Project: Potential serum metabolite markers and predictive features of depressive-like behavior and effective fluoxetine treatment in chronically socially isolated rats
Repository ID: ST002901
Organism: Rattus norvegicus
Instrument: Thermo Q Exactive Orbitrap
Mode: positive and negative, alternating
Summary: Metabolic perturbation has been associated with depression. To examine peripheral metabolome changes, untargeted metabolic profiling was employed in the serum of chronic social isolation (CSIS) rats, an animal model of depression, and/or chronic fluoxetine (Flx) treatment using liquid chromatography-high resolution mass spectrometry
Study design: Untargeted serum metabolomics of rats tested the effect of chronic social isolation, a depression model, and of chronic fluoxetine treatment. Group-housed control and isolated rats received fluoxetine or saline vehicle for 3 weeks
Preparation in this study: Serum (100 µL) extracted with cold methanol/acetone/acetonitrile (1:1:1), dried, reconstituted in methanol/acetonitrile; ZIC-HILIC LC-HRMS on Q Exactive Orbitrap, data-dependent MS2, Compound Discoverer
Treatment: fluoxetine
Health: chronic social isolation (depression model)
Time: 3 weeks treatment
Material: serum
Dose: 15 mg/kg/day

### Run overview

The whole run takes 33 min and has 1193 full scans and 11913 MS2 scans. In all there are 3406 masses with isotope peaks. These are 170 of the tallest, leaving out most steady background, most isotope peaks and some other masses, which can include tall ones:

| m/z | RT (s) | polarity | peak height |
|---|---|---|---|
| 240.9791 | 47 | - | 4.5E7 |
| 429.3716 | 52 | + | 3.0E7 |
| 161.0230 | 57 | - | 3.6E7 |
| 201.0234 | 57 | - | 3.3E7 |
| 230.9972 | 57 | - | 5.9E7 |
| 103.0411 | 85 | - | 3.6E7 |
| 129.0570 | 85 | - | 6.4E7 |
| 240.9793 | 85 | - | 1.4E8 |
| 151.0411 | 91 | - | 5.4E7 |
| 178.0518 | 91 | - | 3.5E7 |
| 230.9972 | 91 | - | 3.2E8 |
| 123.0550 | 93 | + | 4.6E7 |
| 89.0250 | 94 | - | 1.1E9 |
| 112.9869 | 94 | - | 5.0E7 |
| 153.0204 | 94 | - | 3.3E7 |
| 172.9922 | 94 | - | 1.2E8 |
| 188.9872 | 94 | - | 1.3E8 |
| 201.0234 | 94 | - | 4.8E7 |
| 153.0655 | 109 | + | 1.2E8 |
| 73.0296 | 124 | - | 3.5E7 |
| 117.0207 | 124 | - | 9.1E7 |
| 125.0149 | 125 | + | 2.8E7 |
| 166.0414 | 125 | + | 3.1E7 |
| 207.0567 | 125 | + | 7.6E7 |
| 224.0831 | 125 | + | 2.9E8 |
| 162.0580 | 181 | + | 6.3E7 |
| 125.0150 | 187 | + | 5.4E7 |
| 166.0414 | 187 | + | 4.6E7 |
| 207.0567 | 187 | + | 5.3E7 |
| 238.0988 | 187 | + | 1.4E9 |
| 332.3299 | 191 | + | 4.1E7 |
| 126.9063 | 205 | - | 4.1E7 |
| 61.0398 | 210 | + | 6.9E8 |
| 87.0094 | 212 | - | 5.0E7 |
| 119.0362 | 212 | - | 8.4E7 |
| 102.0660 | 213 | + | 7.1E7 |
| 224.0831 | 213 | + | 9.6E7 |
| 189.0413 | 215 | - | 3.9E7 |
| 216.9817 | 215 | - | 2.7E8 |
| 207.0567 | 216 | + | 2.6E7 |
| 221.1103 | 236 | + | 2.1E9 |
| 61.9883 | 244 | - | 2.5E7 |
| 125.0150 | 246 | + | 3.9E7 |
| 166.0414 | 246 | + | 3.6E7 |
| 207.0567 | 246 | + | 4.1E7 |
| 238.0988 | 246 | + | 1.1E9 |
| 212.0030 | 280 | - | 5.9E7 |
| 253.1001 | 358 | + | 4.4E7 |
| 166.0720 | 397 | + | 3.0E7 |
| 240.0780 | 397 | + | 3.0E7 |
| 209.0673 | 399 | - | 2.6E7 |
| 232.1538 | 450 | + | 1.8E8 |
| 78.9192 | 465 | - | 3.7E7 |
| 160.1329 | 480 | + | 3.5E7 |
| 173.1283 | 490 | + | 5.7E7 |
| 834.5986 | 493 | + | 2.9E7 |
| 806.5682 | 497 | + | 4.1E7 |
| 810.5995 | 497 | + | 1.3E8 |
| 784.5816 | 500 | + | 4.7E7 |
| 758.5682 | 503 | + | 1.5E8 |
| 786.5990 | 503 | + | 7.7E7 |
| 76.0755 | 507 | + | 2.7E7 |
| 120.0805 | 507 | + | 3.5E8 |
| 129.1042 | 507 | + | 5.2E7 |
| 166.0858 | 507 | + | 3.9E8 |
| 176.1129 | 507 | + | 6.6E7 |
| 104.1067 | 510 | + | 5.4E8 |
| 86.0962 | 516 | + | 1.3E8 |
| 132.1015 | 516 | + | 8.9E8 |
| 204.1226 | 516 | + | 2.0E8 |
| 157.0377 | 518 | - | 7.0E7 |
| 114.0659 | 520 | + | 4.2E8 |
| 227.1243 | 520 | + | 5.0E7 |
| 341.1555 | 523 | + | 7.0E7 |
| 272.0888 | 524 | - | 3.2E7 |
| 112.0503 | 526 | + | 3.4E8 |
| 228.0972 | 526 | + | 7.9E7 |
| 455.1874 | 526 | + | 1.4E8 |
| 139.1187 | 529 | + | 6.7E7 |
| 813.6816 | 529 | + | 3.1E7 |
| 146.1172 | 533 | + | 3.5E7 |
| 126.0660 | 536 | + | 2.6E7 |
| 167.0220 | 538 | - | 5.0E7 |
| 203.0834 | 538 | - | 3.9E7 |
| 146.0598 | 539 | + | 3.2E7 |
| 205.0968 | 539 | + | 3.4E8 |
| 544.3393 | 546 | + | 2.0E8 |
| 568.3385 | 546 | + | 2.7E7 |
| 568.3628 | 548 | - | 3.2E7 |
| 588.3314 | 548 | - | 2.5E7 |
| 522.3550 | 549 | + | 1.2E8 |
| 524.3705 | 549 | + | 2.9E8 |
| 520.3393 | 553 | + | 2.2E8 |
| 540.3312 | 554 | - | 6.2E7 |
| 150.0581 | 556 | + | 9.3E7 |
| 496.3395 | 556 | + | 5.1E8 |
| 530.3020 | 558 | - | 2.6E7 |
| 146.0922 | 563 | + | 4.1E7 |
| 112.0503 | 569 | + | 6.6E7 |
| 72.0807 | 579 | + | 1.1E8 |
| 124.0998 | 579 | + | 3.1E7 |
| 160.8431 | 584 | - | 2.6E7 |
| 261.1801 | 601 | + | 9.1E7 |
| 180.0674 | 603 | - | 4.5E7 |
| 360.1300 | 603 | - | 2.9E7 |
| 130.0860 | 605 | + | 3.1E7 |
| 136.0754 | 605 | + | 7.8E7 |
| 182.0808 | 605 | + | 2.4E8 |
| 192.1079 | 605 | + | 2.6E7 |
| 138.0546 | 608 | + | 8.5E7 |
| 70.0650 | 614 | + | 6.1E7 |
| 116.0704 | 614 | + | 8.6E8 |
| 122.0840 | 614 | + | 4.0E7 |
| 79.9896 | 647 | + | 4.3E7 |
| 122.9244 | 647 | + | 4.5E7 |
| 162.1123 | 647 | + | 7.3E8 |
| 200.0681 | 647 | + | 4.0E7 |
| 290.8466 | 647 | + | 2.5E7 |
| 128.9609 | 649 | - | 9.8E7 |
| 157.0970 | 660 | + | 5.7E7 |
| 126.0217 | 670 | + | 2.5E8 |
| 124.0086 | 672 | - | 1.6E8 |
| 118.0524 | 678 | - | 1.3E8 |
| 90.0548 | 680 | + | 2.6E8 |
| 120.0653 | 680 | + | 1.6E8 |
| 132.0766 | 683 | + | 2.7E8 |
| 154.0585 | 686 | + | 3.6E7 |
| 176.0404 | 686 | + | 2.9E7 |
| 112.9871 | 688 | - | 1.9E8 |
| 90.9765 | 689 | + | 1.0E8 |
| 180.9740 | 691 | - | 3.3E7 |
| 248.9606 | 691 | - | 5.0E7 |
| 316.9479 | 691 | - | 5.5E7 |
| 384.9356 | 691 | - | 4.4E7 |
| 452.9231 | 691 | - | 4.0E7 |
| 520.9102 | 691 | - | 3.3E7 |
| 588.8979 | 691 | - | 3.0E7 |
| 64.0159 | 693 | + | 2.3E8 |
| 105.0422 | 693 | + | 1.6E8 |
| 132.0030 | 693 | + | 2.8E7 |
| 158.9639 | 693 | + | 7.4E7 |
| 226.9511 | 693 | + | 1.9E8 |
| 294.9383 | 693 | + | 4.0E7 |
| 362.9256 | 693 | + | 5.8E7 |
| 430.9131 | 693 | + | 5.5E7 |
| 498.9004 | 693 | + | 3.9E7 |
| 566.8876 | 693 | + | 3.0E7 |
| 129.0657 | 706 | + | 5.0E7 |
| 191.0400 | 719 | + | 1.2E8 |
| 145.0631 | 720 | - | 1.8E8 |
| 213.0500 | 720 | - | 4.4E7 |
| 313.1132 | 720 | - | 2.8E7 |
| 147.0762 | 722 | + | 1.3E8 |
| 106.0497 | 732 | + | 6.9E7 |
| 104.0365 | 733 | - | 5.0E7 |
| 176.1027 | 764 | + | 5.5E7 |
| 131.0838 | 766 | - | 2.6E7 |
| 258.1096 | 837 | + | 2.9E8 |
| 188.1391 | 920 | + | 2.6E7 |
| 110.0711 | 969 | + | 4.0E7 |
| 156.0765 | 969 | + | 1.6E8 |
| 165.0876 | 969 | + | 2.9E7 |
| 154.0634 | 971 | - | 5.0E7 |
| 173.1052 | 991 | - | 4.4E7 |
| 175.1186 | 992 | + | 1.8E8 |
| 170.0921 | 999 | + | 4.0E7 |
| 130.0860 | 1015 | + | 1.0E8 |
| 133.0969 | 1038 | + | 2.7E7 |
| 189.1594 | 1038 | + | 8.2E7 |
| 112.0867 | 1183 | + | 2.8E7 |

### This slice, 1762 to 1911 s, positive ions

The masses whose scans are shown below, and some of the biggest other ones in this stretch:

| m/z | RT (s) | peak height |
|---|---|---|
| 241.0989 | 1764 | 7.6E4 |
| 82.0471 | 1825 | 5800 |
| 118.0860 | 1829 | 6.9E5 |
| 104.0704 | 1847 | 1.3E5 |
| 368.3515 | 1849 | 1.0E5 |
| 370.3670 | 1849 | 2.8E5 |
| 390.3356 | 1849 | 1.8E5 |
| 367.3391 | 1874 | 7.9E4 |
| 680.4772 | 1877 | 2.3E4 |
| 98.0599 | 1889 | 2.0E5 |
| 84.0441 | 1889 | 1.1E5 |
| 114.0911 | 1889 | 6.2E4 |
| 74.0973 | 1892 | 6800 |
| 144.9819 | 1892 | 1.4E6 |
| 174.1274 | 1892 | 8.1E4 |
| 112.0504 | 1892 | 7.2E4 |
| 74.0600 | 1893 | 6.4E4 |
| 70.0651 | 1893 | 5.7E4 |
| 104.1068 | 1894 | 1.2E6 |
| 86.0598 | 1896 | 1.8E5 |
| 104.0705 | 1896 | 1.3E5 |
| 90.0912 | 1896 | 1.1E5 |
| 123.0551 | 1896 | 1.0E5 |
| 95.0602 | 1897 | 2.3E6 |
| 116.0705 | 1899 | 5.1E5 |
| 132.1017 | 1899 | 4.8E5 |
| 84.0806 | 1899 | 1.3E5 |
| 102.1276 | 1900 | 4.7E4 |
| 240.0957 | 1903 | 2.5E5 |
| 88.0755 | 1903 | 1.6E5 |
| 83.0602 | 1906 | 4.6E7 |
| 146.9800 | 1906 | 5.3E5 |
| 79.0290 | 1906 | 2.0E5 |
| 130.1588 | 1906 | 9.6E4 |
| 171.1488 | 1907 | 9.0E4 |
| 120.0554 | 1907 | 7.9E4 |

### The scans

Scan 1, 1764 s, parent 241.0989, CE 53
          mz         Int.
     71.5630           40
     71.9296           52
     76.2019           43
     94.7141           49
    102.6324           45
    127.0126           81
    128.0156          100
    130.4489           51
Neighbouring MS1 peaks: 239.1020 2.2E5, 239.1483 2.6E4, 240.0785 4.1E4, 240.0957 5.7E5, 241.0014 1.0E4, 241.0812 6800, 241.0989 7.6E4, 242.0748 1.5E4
Best ion formula, uncertain: C11H15N2O4+. The selected precursor is its M+2 isotope peak.

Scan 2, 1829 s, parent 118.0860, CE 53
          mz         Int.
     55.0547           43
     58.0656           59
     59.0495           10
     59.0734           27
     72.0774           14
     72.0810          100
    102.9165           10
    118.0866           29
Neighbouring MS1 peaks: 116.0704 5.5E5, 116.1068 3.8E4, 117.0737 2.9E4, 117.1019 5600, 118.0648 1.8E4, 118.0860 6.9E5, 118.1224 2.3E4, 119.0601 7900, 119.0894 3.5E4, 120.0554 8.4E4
Ion formula C5H12NO2+; adduct and structure open. (p = 1.00).
Assigned peaks:
- 55.0547 = C4H7+ (loss of CH5NO2)
- 58.0656 = C3H8N+ (loss of C2H4O2)
- 59.0495 = C3H7O+ (loss of C2H5NO)
- 72.0810 = C4H10N+ (loss of CH2O2)
- 118.0866 = precursor

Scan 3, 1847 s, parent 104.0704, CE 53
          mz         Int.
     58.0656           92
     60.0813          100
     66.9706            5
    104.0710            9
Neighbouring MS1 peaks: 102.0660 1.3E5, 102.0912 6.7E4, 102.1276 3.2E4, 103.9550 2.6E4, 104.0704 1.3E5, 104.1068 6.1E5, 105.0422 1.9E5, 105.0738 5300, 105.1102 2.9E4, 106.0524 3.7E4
Likely formula C4H9NO2 ([M+H]+, ion C4H10NO2+). (p = 0.92).
Assigned peaks:
- 58.0656 = C3H8N+ (loss of CH2O2)
- 60.0813 = C3H10N+ (loss of CO2)
- 104.0710 = precursor

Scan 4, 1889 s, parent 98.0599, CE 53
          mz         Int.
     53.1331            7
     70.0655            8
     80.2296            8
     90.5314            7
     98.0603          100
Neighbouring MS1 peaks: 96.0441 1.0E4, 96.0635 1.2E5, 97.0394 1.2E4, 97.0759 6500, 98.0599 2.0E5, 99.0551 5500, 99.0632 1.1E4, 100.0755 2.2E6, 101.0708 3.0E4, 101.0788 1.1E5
Ion formula C5H8NO+; adduct and structure open. A better scan would help confirm this.

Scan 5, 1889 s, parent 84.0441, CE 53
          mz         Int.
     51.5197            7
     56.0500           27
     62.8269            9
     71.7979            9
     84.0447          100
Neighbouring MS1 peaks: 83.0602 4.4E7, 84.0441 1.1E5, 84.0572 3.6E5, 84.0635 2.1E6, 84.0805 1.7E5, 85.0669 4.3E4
Likely formula C4H5NO ([M+H]+, ion C4H6NO+). A better scan would help confirm this. (p = 0.72) The spectrum may be mixed.
Assigned peaks:
- 56.0500 = C3H6N+ (loss of CO)
- 84.0447 = precursor

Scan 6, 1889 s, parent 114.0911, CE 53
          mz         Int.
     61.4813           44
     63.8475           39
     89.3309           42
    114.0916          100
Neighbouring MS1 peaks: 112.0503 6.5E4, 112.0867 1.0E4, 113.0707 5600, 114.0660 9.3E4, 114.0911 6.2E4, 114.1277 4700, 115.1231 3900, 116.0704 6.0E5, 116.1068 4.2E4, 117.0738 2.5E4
Best ion formula, uncertain: C6H12NO+. A better scan would help confirm this. The spectrum may be mixed.

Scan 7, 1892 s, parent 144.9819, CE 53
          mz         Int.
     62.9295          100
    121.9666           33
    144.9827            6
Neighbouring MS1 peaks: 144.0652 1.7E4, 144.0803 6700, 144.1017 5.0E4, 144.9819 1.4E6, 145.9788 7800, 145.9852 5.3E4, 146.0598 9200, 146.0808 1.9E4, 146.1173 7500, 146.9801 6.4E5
Reads as inorganic or metal-containing ion. (p = 0.80)

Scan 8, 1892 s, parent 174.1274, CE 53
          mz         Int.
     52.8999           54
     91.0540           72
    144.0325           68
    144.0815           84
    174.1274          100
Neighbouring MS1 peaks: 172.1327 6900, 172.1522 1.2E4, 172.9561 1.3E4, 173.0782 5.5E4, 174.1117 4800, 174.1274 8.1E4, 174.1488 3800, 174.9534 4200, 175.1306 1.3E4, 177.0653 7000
Likely formula C12H15N ([M+H]+, ion C12H16N+). (p = 0.71).
Assigned peaks:
- 91.0540 = C7H7+ (loss of C5H9N)
- 144.0815 = C10H10N+ (loss of C2H6)
- 174.1274 = precursor
Chance of each structure for C12H15N [M+H]+:
- C#CCNC(C)Cc1ccccc1: 0.34
- CC=C(C)C=C1C=CC=CC1=NC: 0.03
- other: 0.63

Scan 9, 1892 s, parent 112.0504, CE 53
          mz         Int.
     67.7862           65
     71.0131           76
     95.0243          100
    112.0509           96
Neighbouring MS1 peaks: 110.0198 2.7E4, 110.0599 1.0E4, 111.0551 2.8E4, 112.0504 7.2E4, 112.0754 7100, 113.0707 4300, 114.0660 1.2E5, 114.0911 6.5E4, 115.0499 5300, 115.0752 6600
Best ion formula, uncertain: C4H6N3O+. A better scan would help confirm this.

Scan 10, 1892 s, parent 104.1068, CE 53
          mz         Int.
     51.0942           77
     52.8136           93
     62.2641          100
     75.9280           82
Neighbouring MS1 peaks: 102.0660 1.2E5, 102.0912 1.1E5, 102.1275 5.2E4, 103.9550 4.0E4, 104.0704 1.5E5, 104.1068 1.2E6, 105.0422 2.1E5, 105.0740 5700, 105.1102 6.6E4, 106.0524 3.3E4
Ion formula C5H14NO+; adduct and structure open. A better scan would help confirm this. Some main peaks are unassigned, so the spectrum may be mixed.

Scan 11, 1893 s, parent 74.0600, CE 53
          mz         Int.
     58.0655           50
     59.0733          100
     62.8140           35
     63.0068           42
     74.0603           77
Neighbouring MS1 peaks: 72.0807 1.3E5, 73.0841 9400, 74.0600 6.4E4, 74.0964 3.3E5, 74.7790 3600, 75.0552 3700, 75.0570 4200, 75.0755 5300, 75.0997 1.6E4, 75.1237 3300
Best ion formula, uncertain: C3H8NO+. The spectrum may be mixed.

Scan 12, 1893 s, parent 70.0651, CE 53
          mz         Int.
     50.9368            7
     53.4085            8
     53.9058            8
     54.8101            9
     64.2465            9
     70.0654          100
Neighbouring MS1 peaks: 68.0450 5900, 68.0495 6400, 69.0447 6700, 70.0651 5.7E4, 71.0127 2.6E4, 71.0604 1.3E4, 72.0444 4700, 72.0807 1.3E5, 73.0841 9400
Best ion formula, uncertain: C4H8N+. Possibly formed in the source.

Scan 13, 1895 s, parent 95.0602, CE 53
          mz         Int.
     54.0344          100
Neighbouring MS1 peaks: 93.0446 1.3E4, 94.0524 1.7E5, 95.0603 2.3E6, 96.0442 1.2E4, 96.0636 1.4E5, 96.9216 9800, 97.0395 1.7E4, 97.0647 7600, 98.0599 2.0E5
Ion formula C5H7N2+; adduct and structure open. (p = 1.00).
Assigned peaks:
- 54.0344 = C3H4N+ (loss of C2H3N)

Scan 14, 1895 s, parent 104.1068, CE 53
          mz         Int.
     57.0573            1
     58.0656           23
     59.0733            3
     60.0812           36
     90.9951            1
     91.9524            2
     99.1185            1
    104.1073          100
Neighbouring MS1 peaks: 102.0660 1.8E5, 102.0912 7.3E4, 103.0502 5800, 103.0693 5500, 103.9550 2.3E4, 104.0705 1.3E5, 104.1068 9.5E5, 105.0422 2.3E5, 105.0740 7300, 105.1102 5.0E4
[M]+ of C5H14NO; a weak lead is Choline, C[N+](C)(C)CCO or something close to it. (p = 0.61). Likely class: Organonitrogen compounds.
Assigned peaks:
- 58.0656 = C3H8N+ (loss of C2H6O)
- 60.0812 = C3H10N+ (loss of C2H4O)
- 104.1073 = precursor
Chance of each structure for C5H14NO [M]+:
- Choline, C[N+](C)(C)CCO: 0.45
- other: 0.55

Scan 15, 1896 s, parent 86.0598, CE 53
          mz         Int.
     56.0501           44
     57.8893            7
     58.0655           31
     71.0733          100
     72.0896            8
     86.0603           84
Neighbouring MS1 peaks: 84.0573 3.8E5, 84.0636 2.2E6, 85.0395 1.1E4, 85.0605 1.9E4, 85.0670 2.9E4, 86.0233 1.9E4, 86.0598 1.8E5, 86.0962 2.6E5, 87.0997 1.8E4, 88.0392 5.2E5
Likely formula C4H7NO ([M+H]+, ion C4H8NO+). The spectrum may be mixed.

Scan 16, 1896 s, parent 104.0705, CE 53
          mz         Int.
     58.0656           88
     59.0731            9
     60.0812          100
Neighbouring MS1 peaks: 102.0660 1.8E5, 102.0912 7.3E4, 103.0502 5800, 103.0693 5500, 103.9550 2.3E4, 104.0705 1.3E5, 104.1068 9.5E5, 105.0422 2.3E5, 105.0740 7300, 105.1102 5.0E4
Likely formula C4H9NO2 ([M+H]+, ion C4H10NO2+). (p = 0.74) The spectrum may be mixed.
Assigned peaks:
- 58.0656 = C3H8N+ (loss of CH2O2)
- 60.0812 = C3H10N+ (loss of CO2)

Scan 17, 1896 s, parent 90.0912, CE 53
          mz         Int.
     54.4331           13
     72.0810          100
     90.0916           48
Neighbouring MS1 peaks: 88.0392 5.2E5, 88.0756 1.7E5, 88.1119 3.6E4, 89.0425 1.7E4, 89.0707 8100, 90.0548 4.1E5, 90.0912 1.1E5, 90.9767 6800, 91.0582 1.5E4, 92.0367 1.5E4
Likely Dimethylethanolamine, CN(C)CCO (C4H11NO, [M+H]+). A better scan would help confirm this. (p = 0.72) The spectrum may be mixed.
Assigned peaks:
- 72.0810 = C4H10N+ (loss of H2O)
- 90.0916 = precursor
Chance of each structure for C4H11NO [M+H]+:
- Dimethylethanolamine, CN(C)CCO: 0.72
- other: 0.28

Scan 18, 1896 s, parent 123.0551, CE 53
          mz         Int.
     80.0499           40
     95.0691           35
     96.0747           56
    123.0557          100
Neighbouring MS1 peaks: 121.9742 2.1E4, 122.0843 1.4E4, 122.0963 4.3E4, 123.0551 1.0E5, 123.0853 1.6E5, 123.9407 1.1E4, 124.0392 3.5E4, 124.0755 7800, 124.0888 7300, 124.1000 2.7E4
Best ion formula, uncertain: C6H7N2O+. The spectrum may be mixed.

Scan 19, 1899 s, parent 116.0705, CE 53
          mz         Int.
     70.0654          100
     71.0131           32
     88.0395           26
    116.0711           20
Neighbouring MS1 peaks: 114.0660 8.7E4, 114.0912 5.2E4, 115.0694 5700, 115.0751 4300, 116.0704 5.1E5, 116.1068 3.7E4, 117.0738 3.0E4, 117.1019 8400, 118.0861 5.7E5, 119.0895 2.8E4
Tentatively Proline, O=C(O)C1CCCN1 (C5H9NO2, [M+H]+). (p = 0.59). Likely class: Carboxylic acids and derivatives.
Assigned peaks:
- 70.0654 = C4H8N+ (loss of CH2O2)
- 71.0131 = C3H3O2+ (loss of C2H7N)
- 88.0395 = C3H6NO2+ (loss of C2H4)
- 116.0711 = precursor
Chance of each structure for C5H9NO2 [M+H]+:
- Proline, O=C(O)C1CCCN1: 0.59
- other: 0.41

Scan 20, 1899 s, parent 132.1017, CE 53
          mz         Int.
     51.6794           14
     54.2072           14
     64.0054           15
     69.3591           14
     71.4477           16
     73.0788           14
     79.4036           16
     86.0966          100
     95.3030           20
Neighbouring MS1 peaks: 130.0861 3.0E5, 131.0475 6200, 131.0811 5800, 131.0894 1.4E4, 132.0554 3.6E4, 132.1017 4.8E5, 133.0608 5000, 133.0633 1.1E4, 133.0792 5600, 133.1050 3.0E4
Likely formula C6H13NO2 ([M+H]+, ion C6H14NO2+). Some main peaks are unassigned, so the spectrum may be mixed.

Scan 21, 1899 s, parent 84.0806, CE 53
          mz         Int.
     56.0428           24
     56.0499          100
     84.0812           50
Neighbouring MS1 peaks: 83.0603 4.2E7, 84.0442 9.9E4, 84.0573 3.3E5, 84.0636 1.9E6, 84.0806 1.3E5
Ion formula C5H10N+; adduct and structure open. A better scan would help confirm this. (p = 0.98) The spectrum may be mixed.
Assigned peaks:
- 56.0499 = C3H6N+ (loss of C2H4)
- 84.0812 = precursor
Chance of each structure for C5H11NO [M+H-H2O]+:
- Prolinol, OCC1CCCN1: 0.22
- other: 0.78

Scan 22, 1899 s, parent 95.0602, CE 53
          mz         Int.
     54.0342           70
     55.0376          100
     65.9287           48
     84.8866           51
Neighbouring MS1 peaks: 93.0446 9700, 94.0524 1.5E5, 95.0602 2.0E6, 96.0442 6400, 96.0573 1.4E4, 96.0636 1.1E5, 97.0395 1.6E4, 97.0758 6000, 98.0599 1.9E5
Best ion formula, uncertain: C5H7N2+. Some main peaks are unassigned, so the spectrum may be mixed.

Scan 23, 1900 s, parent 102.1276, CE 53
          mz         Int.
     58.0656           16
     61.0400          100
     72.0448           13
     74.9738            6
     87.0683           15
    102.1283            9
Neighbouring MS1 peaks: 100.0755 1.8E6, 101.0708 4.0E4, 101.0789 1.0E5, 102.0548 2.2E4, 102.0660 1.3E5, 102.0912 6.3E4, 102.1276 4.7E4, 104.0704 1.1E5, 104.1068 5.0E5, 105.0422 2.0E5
Likely formula C6H15N ([M+H]+, ion C6H16N+). Some main peaks are unassigned, so the spectrum may be mixed. The spectrum may be mixed.

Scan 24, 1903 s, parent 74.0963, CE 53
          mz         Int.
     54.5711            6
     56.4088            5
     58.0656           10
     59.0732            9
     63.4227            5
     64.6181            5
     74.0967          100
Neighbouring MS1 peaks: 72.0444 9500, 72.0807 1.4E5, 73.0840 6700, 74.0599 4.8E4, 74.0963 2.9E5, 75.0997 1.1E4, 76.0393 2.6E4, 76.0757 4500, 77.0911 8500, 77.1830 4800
Ion formula C4H12N+; adduct and structure open.

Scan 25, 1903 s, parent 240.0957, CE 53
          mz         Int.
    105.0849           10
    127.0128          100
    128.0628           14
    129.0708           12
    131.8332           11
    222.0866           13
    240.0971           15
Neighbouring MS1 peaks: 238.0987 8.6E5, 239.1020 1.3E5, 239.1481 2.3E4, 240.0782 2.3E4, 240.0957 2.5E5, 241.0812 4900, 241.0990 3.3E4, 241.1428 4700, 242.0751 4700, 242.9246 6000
Ion formula C13H17ClNO+; adduct and structure open. The selected precursor is its M+2 isotope peak.

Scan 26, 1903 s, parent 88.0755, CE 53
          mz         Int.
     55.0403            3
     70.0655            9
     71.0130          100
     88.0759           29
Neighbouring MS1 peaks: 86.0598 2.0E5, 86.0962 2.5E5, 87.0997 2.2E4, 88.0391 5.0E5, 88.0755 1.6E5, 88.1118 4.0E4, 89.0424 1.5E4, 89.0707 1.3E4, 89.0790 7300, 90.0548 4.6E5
Ion formula C4H10NO+; adduct and structure open. Some main peaks are unassigned, so the spectrum may be mixed. The spectrum may be mixed.

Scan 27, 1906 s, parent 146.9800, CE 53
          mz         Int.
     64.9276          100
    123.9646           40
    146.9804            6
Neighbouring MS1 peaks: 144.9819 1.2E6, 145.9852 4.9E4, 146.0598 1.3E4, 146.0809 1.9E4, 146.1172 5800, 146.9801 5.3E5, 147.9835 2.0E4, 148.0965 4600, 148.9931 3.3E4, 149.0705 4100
Reads as inorganic or metal-containing ion. A better scan would help confirm this. (p = 0.78)

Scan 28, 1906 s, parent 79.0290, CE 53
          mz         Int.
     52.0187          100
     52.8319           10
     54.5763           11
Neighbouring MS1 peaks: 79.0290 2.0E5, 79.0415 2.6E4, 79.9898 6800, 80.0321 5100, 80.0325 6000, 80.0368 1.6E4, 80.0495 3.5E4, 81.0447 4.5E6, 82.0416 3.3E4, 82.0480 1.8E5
Likely formula C4H2N2 ([M+H]+, ion C4H3N2+). A better scan would help confirm this. (p = 0.71).
Assigned peaks:
- 52.0187 = C3H2N+ (loss of HCN)

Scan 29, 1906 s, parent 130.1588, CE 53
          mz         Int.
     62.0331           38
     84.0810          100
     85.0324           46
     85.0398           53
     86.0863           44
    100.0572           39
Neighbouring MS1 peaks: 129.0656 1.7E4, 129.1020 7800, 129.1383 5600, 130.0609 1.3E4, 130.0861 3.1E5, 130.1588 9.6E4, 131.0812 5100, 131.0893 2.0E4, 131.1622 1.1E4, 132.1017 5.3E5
Best ion formula, uncertain: C8H20N+. Some main peaks are unassigned, so the spectrum may be mixed. The spectrum may be mixed.

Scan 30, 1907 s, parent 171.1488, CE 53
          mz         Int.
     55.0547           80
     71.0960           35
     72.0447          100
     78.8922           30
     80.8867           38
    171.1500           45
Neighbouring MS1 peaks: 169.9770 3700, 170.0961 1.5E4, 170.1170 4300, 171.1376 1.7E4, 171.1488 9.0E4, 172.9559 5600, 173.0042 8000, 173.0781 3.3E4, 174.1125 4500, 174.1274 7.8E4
Likely formula C9H18N2O ([M+H]+, ion C9H19N2O+). (p = 0.83).
Assigned peaks:
- 55.0547 = C4H7+
- 72.0447 = C3H6NO+ (loss of C6H13N)
- 171.1500 = precursor
Chance of each structure for C9H18N2O [M+H]+:
- 3-Cyclohexyl-1,1-dimethylurea, CN(C)C(=O)NC1CCCCC1: 0.25
- 1,1-dimethyl-3-[(1-methylcyclobutyl)methyl]urea, CN(C)C(=O)NCC1(C)CCC1: 0.04
- other: 0.71

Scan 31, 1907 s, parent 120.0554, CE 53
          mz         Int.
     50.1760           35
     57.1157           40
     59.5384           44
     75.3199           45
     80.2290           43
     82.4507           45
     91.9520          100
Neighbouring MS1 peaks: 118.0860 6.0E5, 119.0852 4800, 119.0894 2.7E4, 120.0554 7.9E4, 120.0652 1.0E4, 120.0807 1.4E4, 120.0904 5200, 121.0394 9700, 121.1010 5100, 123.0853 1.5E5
Best ion formula, uncertain: C6H6N3+. A better scan would help confirm this. Some main peaks are unassigned, so the spectrum may be mixed.

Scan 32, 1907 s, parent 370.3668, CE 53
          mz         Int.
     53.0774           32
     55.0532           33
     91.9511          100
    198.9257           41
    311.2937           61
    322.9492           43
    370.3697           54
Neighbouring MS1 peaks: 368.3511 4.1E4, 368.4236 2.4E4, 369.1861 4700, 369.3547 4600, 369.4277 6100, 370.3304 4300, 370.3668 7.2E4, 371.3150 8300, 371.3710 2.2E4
Ion formula C23H48NO2+; adduct and structure open. A better scan would help confirm this. Some main peaks are unassigned, so the spectrum may be mixed.

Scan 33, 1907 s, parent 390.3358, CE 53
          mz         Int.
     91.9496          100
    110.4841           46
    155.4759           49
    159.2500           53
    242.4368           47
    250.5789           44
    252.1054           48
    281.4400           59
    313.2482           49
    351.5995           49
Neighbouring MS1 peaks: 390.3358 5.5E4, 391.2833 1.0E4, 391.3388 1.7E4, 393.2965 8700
Best ion formula, uncertain: C25H44NO2+. A better scan would help confirm this. Some main peaks are unassigned, so the spectrum may be mixed.

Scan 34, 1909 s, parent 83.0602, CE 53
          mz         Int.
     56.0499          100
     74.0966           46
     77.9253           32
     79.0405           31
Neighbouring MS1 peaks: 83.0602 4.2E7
Likely formula C4H6N2 ([M+H]+, ion C4H7N2+). Some main peaks are unassigned, so the spectrum may be mixed.

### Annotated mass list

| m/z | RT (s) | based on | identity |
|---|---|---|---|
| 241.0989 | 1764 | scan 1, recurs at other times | perhaps an isotope peak of C11H15N2O4+ (perhaps background, or a peak's tail) |
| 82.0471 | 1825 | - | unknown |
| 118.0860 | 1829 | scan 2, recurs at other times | C5H12NO2+ (perhaps background, or a peak's tail) |
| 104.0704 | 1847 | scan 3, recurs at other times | probably C4H9NO2 [M+H]+ (perhaps background, or a peak's tail) |
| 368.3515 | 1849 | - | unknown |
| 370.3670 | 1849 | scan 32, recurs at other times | probably C23H48NO2+ (the spectrum may be mixed) (perhaps background, or a peak's tail) |
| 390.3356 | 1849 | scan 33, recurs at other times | tentatively C25H44NO2+ (the spectrum may be mixed) (perhaps background, or a peak's tail) |
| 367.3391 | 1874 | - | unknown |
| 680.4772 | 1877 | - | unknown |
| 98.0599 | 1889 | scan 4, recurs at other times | probably C5H8NO+ (perhaps background, or a peak's tail) |
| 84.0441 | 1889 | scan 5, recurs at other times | probably C4H5NO [M+H]+ (the spectrum may be mixed) (perhaps background, or a peak's tail) |
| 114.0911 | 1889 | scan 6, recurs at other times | tentatively C6H12NO+ (the spectrum may be mixed) (perhaps background, or a peak's tail) |
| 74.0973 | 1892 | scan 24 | probably C4H12N+ |
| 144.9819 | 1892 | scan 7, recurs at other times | probably an inorganic or metal-containing ion (perhaps background, or a peak's tail) |
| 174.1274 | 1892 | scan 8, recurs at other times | probably C12H15N [M+H]+ (perhaps background, or a peak's tail) |
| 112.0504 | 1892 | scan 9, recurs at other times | tentatively C4H6N3O+ (perhaps background, or a peak's tail) |
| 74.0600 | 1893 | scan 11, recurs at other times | tentatively C3H8NO+ (the spectrum may be mixed) (perhaps background, or a peak's tail) |
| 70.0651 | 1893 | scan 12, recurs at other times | tentatively C4H8N+ (perhaps background, or a peak's tail) |
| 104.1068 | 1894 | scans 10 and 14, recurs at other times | tentatively Choline or an isomer, C5H14NO [M]+ (perhaps background, or a peak's tail) |
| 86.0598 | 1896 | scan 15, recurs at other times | probably C4H7NO [M+H]+ (the spectrum may be mixed) (perhaps background, or a peak's tail) |
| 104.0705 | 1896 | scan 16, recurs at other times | probably C4H9NO2 [M+H]+ (the spectrum may be mixed) (perhaps background, or a peak's tail) |
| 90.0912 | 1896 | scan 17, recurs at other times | likely Dimethylethanolamine, C4H11NO [M+H]+ (the spectrum may be mixed) (perhaps background, or a peak's tail) |
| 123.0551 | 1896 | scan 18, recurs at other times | tentatively C6H7N2O+ (the spectrum may be mixed) (perhaps background, or a peak's tail) |
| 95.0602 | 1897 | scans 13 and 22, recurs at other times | C5H7N2+ (perhaps background, or a peak's tail) |
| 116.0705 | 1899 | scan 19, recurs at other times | tentatively Proline, C5H9NO2 [M+H]+ (perhaps background, or a peak's tail) |
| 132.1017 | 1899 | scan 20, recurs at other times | probably C6H13NO2 [M+H]+ (the spectrum may be mixed) (perhaps background, or a peak's tail) |
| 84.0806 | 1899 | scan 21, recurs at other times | probably C5H10N+ (the spectrum may be mixed) (perhaps background, or a peak's tail) |
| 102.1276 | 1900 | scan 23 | probably C6H15N [M+H]+ (the spectrum may be mixed) |
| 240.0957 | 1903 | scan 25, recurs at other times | perhaps an isotope peak of C13H17ClNO+ (perhaps background, or a peak's tail) |
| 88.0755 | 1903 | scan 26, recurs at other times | probably C4H10NO+ (the spectrum may be mixed) (perhaps background, or a peak's tail) |
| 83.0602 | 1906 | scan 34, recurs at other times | probably C4H6N2 [M+H]+ (the spectrum may be mixed) (perhaps background, or a peak's tail) |
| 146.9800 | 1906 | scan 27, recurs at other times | probably an inorganic or metal-containing ion (perhaps background, or a peak's tail) |
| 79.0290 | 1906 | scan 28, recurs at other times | probably C4H2N2 [M+H]+ (perhaps background, or a peak's tail) |
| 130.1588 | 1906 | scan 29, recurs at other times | tentatively C8H20N+ (the spectrum may be mixed) (perhaps background, or a peak's tail) |
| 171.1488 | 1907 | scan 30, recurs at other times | probably C9H18N2O [M+H]+ (perhaps background, or a peak's tail) |
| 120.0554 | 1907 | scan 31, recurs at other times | tentatively C6H6N3+ (the spectrum may be mixed) (perhaps background, or a peak's tail) |